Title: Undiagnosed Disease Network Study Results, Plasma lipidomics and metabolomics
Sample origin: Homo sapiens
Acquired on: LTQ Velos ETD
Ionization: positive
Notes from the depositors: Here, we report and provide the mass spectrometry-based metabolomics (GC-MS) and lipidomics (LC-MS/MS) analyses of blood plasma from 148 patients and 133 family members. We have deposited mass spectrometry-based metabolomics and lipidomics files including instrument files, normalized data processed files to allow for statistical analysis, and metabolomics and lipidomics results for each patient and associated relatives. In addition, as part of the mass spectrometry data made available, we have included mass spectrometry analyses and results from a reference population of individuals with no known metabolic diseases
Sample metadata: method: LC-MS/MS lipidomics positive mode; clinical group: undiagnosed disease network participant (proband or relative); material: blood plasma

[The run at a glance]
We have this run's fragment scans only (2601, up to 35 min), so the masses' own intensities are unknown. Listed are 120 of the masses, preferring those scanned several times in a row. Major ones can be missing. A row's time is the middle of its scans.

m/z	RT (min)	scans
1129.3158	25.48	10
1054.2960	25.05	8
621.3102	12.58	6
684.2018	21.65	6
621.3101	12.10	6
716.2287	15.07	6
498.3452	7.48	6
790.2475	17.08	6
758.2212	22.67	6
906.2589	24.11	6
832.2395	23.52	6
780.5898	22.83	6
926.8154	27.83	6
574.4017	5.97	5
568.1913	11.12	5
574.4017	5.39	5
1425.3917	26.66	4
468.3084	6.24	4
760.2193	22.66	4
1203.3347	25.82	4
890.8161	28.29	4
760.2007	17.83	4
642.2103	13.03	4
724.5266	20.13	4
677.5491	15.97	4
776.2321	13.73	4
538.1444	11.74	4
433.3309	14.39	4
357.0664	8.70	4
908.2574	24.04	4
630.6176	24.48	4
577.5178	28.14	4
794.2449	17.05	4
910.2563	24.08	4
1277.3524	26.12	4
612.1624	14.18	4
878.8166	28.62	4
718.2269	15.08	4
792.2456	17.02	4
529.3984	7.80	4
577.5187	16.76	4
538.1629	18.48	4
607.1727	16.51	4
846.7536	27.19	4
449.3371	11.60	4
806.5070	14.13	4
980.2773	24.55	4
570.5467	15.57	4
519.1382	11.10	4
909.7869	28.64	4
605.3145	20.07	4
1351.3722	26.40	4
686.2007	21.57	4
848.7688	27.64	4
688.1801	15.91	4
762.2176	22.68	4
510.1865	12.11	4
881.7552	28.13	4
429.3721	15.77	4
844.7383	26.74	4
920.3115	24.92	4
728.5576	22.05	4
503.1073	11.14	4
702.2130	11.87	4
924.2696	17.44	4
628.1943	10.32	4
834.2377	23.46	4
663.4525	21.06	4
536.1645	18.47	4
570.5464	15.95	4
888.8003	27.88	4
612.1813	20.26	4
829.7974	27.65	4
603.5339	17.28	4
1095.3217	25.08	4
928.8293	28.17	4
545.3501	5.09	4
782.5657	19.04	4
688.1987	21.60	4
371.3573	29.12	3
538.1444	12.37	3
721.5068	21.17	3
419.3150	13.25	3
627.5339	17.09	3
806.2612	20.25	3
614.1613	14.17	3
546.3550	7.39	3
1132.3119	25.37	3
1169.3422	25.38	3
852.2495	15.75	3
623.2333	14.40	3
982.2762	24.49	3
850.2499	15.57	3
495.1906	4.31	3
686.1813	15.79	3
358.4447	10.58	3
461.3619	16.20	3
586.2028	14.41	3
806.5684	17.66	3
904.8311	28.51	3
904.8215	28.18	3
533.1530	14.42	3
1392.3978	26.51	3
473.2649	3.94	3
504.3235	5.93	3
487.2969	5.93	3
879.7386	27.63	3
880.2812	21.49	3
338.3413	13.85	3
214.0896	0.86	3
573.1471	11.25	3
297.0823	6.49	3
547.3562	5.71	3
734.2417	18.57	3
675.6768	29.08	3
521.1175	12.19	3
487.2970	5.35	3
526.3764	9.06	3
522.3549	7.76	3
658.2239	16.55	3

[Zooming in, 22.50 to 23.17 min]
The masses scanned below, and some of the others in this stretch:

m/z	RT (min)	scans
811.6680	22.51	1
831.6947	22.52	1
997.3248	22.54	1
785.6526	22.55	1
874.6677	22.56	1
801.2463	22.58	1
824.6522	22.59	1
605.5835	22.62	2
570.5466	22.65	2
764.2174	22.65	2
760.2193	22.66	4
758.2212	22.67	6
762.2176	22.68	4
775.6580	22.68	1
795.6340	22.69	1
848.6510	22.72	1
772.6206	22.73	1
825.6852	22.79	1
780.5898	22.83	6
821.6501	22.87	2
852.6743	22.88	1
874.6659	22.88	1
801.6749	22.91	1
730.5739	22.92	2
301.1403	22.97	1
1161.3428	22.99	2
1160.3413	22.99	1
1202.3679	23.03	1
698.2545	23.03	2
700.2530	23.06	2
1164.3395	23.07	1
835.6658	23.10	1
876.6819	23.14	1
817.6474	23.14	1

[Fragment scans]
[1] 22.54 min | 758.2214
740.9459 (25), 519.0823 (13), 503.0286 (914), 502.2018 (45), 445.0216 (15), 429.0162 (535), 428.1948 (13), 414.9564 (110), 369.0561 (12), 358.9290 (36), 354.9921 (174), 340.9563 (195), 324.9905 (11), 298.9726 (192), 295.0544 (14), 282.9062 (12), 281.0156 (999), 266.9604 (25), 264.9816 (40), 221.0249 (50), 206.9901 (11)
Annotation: Reads as siloxane background ion. A better scan would help confirm this. Confidence 0.93.

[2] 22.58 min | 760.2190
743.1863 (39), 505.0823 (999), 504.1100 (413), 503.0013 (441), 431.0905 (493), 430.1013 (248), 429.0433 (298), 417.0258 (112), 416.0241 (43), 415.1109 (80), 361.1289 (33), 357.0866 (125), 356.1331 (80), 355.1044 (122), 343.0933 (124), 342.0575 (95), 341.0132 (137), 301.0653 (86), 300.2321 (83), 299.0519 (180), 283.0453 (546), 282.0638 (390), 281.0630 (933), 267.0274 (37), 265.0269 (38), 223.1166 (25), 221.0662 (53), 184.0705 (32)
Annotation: Reads as siloxane background ion. A better scan would help confirm this. Confidence 0.93.

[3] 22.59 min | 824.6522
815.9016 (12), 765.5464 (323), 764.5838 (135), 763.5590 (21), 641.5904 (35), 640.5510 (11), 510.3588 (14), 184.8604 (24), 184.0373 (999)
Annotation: C48H91NO7P+; most likely C48H90NO7P as [M+H]+. No structure assigned. Confidence 0.86. Likely class: Glycerophospholipids. A better scan would help confirm this.
Assigned peaks:
184.0373 = C4H11NO5P+

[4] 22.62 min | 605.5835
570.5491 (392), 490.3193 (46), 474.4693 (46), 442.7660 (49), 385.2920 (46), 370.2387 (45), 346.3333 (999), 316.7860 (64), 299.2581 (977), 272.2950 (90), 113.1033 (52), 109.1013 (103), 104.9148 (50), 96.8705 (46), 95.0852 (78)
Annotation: Mass differences fit H2O + NH3 to 570.5491. Small ions: 109.1013 C8H13+, 95.0852 C7H11+. No confident formula. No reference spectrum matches.

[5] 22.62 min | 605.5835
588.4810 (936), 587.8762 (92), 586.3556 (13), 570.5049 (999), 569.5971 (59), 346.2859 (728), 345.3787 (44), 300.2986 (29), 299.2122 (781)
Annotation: Reads as inorganic or metal-containing ion. A better scan would help confirm this. Confidence 0.78.

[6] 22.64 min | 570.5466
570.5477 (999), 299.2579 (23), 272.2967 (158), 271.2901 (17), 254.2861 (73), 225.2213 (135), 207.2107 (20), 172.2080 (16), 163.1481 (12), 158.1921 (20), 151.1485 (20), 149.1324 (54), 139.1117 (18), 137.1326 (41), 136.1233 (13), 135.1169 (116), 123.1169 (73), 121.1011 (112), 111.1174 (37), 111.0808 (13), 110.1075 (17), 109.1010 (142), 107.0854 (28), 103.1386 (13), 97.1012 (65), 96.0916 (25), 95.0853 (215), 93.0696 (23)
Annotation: Ion formula probably C35H72NO4+. A better scan would help confirm this. Confidence 0.72.
Assigned peaks:
570.5477 = precursor
299.2579 = C18H35O3+
225.2213 = C15H29O+
207.2107 = C15H27+
163.1481 = C12H19+
151.1485 = C11H19+
149.1324 = C11H17+
139.1117 = C9H15O+
137.1326 = C10H17+
135.1169 = C10H15+
123.1169 = C9H15+
121.1011 = C9H13+
111.1174 = C8H15+
111.0808 = C7H11O+
109.1010 = C8H13+
107.0854 = C8H11+
97.1012 = C7H13+
95.0853 = C7H11+
93.0696 = C7H9+

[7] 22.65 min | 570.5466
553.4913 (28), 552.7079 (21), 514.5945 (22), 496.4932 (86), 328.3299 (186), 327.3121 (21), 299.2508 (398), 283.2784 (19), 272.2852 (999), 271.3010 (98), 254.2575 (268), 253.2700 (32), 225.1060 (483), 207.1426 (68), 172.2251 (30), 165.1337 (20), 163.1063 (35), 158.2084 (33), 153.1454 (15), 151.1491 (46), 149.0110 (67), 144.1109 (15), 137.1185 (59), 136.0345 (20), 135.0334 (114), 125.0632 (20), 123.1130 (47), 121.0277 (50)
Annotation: Ion formula probably C35H72NO4+. A better scan would help confirm this. Much of the strong signal is not assigned to this ion.

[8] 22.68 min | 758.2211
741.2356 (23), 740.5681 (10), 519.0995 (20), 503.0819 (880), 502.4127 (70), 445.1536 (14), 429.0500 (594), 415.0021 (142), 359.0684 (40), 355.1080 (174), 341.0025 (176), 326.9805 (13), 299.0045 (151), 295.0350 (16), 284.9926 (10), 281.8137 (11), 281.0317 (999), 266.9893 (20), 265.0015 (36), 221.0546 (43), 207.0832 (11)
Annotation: Reads as siloxane background ion. A better scan would help confirm this. Confidence 0.93.

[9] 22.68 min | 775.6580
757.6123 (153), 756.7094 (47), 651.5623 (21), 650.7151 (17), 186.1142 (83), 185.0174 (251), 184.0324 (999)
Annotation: Ion formula probably C44H90N2O6P+. The selected precursor is its M+2 isotope peak.

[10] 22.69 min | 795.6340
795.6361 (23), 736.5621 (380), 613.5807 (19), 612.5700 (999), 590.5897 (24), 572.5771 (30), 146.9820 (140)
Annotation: C44H89N2NaO6P+; most likely C44H89N2O6P as [M+Na]+. No structure assigned. Confidence 0.77. Likely class: Sphingolipids.
Assigned peaks:
795.6361 = precursor
736.5621 = C41H80NNaO6P+
146.9820 = C2H5NaO4P+

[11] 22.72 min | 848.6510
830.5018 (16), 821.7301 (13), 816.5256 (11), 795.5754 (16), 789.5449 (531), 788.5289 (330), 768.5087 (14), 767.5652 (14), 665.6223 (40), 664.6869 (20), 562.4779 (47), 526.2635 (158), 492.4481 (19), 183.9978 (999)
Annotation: Ion formula probably C50H91NO7P+. A better scan would help confirm this. Much of the strong signal is not assigned to this ion.

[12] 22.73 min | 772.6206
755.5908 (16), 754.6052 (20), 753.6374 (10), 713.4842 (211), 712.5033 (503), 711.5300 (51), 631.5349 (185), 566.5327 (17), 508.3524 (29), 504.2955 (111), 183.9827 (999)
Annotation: Ion formula probably C44H87NO7P+. A better scan would help confirm this. Much of the strong signal is not assigned to this ion.

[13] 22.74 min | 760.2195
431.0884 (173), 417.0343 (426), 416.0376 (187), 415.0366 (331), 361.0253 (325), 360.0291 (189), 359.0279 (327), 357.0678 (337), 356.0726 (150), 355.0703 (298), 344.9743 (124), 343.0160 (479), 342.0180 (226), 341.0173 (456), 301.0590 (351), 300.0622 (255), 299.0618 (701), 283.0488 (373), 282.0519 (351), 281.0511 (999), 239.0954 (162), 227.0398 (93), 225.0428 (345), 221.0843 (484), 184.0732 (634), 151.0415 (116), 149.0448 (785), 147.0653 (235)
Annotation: Small ions: 149.0448 C5H9O5+, 147.0653 C6H11O4+. No confident formula. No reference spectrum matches.

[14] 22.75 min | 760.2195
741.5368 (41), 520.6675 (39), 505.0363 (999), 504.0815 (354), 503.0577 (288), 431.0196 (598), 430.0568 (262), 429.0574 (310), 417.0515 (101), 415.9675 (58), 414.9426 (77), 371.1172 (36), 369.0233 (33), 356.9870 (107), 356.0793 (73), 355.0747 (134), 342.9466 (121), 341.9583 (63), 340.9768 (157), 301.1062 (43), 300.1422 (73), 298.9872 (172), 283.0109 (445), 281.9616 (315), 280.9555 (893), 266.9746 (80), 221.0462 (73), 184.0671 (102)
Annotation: Reads as siloxane background ion. A better scan would help confirm this. Confidence 0.93.

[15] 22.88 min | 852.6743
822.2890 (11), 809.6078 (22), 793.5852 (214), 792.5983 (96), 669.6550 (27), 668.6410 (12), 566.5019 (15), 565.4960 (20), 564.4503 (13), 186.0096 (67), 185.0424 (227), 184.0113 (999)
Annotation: Ion formula probably C50H93NO7P+. The selected precursor is its M+2 isotope peak.

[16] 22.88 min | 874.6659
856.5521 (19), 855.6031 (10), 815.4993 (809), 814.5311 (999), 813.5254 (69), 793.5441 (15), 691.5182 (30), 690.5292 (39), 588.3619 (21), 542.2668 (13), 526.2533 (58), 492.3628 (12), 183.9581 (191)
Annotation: Ion formula probably C52H93NO7P+. A better scan would help confirm this. Much of the strong signal is not assigned to this ion.

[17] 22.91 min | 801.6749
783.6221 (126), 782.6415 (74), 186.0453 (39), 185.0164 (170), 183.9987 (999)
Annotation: Ion formula probably C46H92N2O6P+. The selected precursor is its M+2 isotope peak.

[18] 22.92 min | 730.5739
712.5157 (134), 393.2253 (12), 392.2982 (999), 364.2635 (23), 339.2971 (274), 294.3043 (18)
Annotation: Ion formula probably C41H81NO7P+. A better scan would help confirm this.

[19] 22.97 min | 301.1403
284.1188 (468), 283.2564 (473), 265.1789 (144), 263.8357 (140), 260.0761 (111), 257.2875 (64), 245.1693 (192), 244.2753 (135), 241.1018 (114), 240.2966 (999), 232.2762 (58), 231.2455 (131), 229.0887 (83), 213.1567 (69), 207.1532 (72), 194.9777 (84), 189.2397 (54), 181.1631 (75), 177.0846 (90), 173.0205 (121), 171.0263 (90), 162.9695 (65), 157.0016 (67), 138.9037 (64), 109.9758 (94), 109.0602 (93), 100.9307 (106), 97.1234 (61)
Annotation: Ion formula probably C16H22NaO4+. A better scan would help confirm this.

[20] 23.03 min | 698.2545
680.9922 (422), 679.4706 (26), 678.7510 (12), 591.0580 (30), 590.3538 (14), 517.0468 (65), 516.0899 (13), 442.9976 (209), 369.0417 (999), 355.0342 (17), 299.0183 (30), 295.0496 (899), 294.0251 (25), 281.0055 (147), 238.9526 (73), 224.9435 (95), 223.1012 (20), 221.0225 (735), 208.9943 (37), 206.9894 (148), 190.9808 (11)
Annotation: Reads as siloxane background ion. A better scan would help confirm this. Confidence 0.93.

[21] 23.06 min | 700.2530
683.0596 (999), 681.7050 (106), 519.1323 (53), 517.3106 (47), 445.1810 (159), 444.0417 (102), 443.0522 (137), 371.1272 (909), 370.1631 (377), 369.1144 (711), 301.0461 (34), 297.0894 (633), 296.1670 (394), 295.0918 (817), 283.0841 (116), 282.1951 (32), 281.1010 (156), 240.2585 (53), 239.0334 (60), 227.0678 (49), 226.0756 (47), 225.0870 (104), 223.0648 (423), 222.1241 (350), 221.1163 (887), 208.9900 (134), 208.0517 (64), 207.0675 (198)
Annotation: Reads as siloxane background ion. A better scan would help confirm this. Confidence 0.93.

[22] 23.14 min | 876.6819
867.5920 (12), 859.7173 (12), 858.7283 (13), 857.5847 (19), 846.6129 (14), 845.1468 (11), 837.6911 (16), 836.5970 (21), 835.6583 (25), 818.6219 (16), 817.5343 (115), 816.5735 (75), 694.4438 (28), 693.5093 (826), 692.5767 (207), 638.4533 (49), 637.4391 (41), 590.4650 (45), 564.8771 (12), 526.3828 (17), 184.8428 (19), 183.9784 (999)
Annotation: Ion formula probably C52H95NO7P+. A better scan would help confirm this.

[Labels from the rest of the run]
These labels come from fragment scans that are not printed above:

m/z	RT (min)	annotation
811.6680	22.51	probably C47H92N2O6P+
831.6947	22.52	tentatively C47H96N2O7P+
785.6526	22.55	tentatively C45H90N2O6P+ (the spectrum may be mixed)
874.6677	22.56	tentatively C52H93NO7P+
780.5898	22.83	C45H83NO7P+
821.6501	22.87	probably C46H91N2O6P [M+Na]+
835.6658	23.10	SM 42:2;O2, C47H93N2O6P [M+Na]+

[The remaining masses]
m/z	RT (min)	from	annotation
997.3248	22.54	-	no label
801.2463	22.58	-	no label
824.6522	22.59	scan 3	probably C48H90NO7P [M+H]+
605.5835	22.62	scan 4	no label
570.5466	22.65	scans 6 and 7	tentatively C35H72NO4+
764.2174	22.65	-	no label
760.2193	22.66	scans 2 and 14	probably a siloxane background ion
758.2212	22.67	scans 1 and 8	probably a siloxane background ion
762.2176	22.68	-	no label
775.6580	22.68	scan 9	perhaps an isotope peak of C44H90N2O6P+
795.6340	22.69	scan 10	probably C44H89N2O6P [M+Na]+
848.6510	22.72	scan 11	tentatively C50H91NO7P+ (the spectrum may be mixed)
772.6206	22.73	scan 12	tentatively C44H87NO7P+ (the spectrum may be mixed)
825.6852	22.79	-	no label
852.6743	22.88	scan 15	perhaps an isotope peak of C50H93NO7P+
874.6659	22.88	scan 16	tentatively C52H93NO7P+ (the spectrum may be mixed)
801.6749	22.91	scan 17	perhaps an isotope peak of C46H92N2O6P+
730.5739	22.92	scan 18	tentatively C41H81NO7P+
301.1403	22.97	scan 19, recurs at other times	tentatively C16H22NaO4+ (perhaps background, or a peak's tail)
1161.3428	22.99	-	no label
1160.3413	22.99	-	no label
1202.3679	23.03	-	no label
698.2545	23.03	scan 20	probably a siloxane background ion
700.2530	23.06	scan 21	probably a siloxane background ion
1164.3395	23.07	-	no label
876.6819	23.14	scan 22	tentatively C52H95NO7P+
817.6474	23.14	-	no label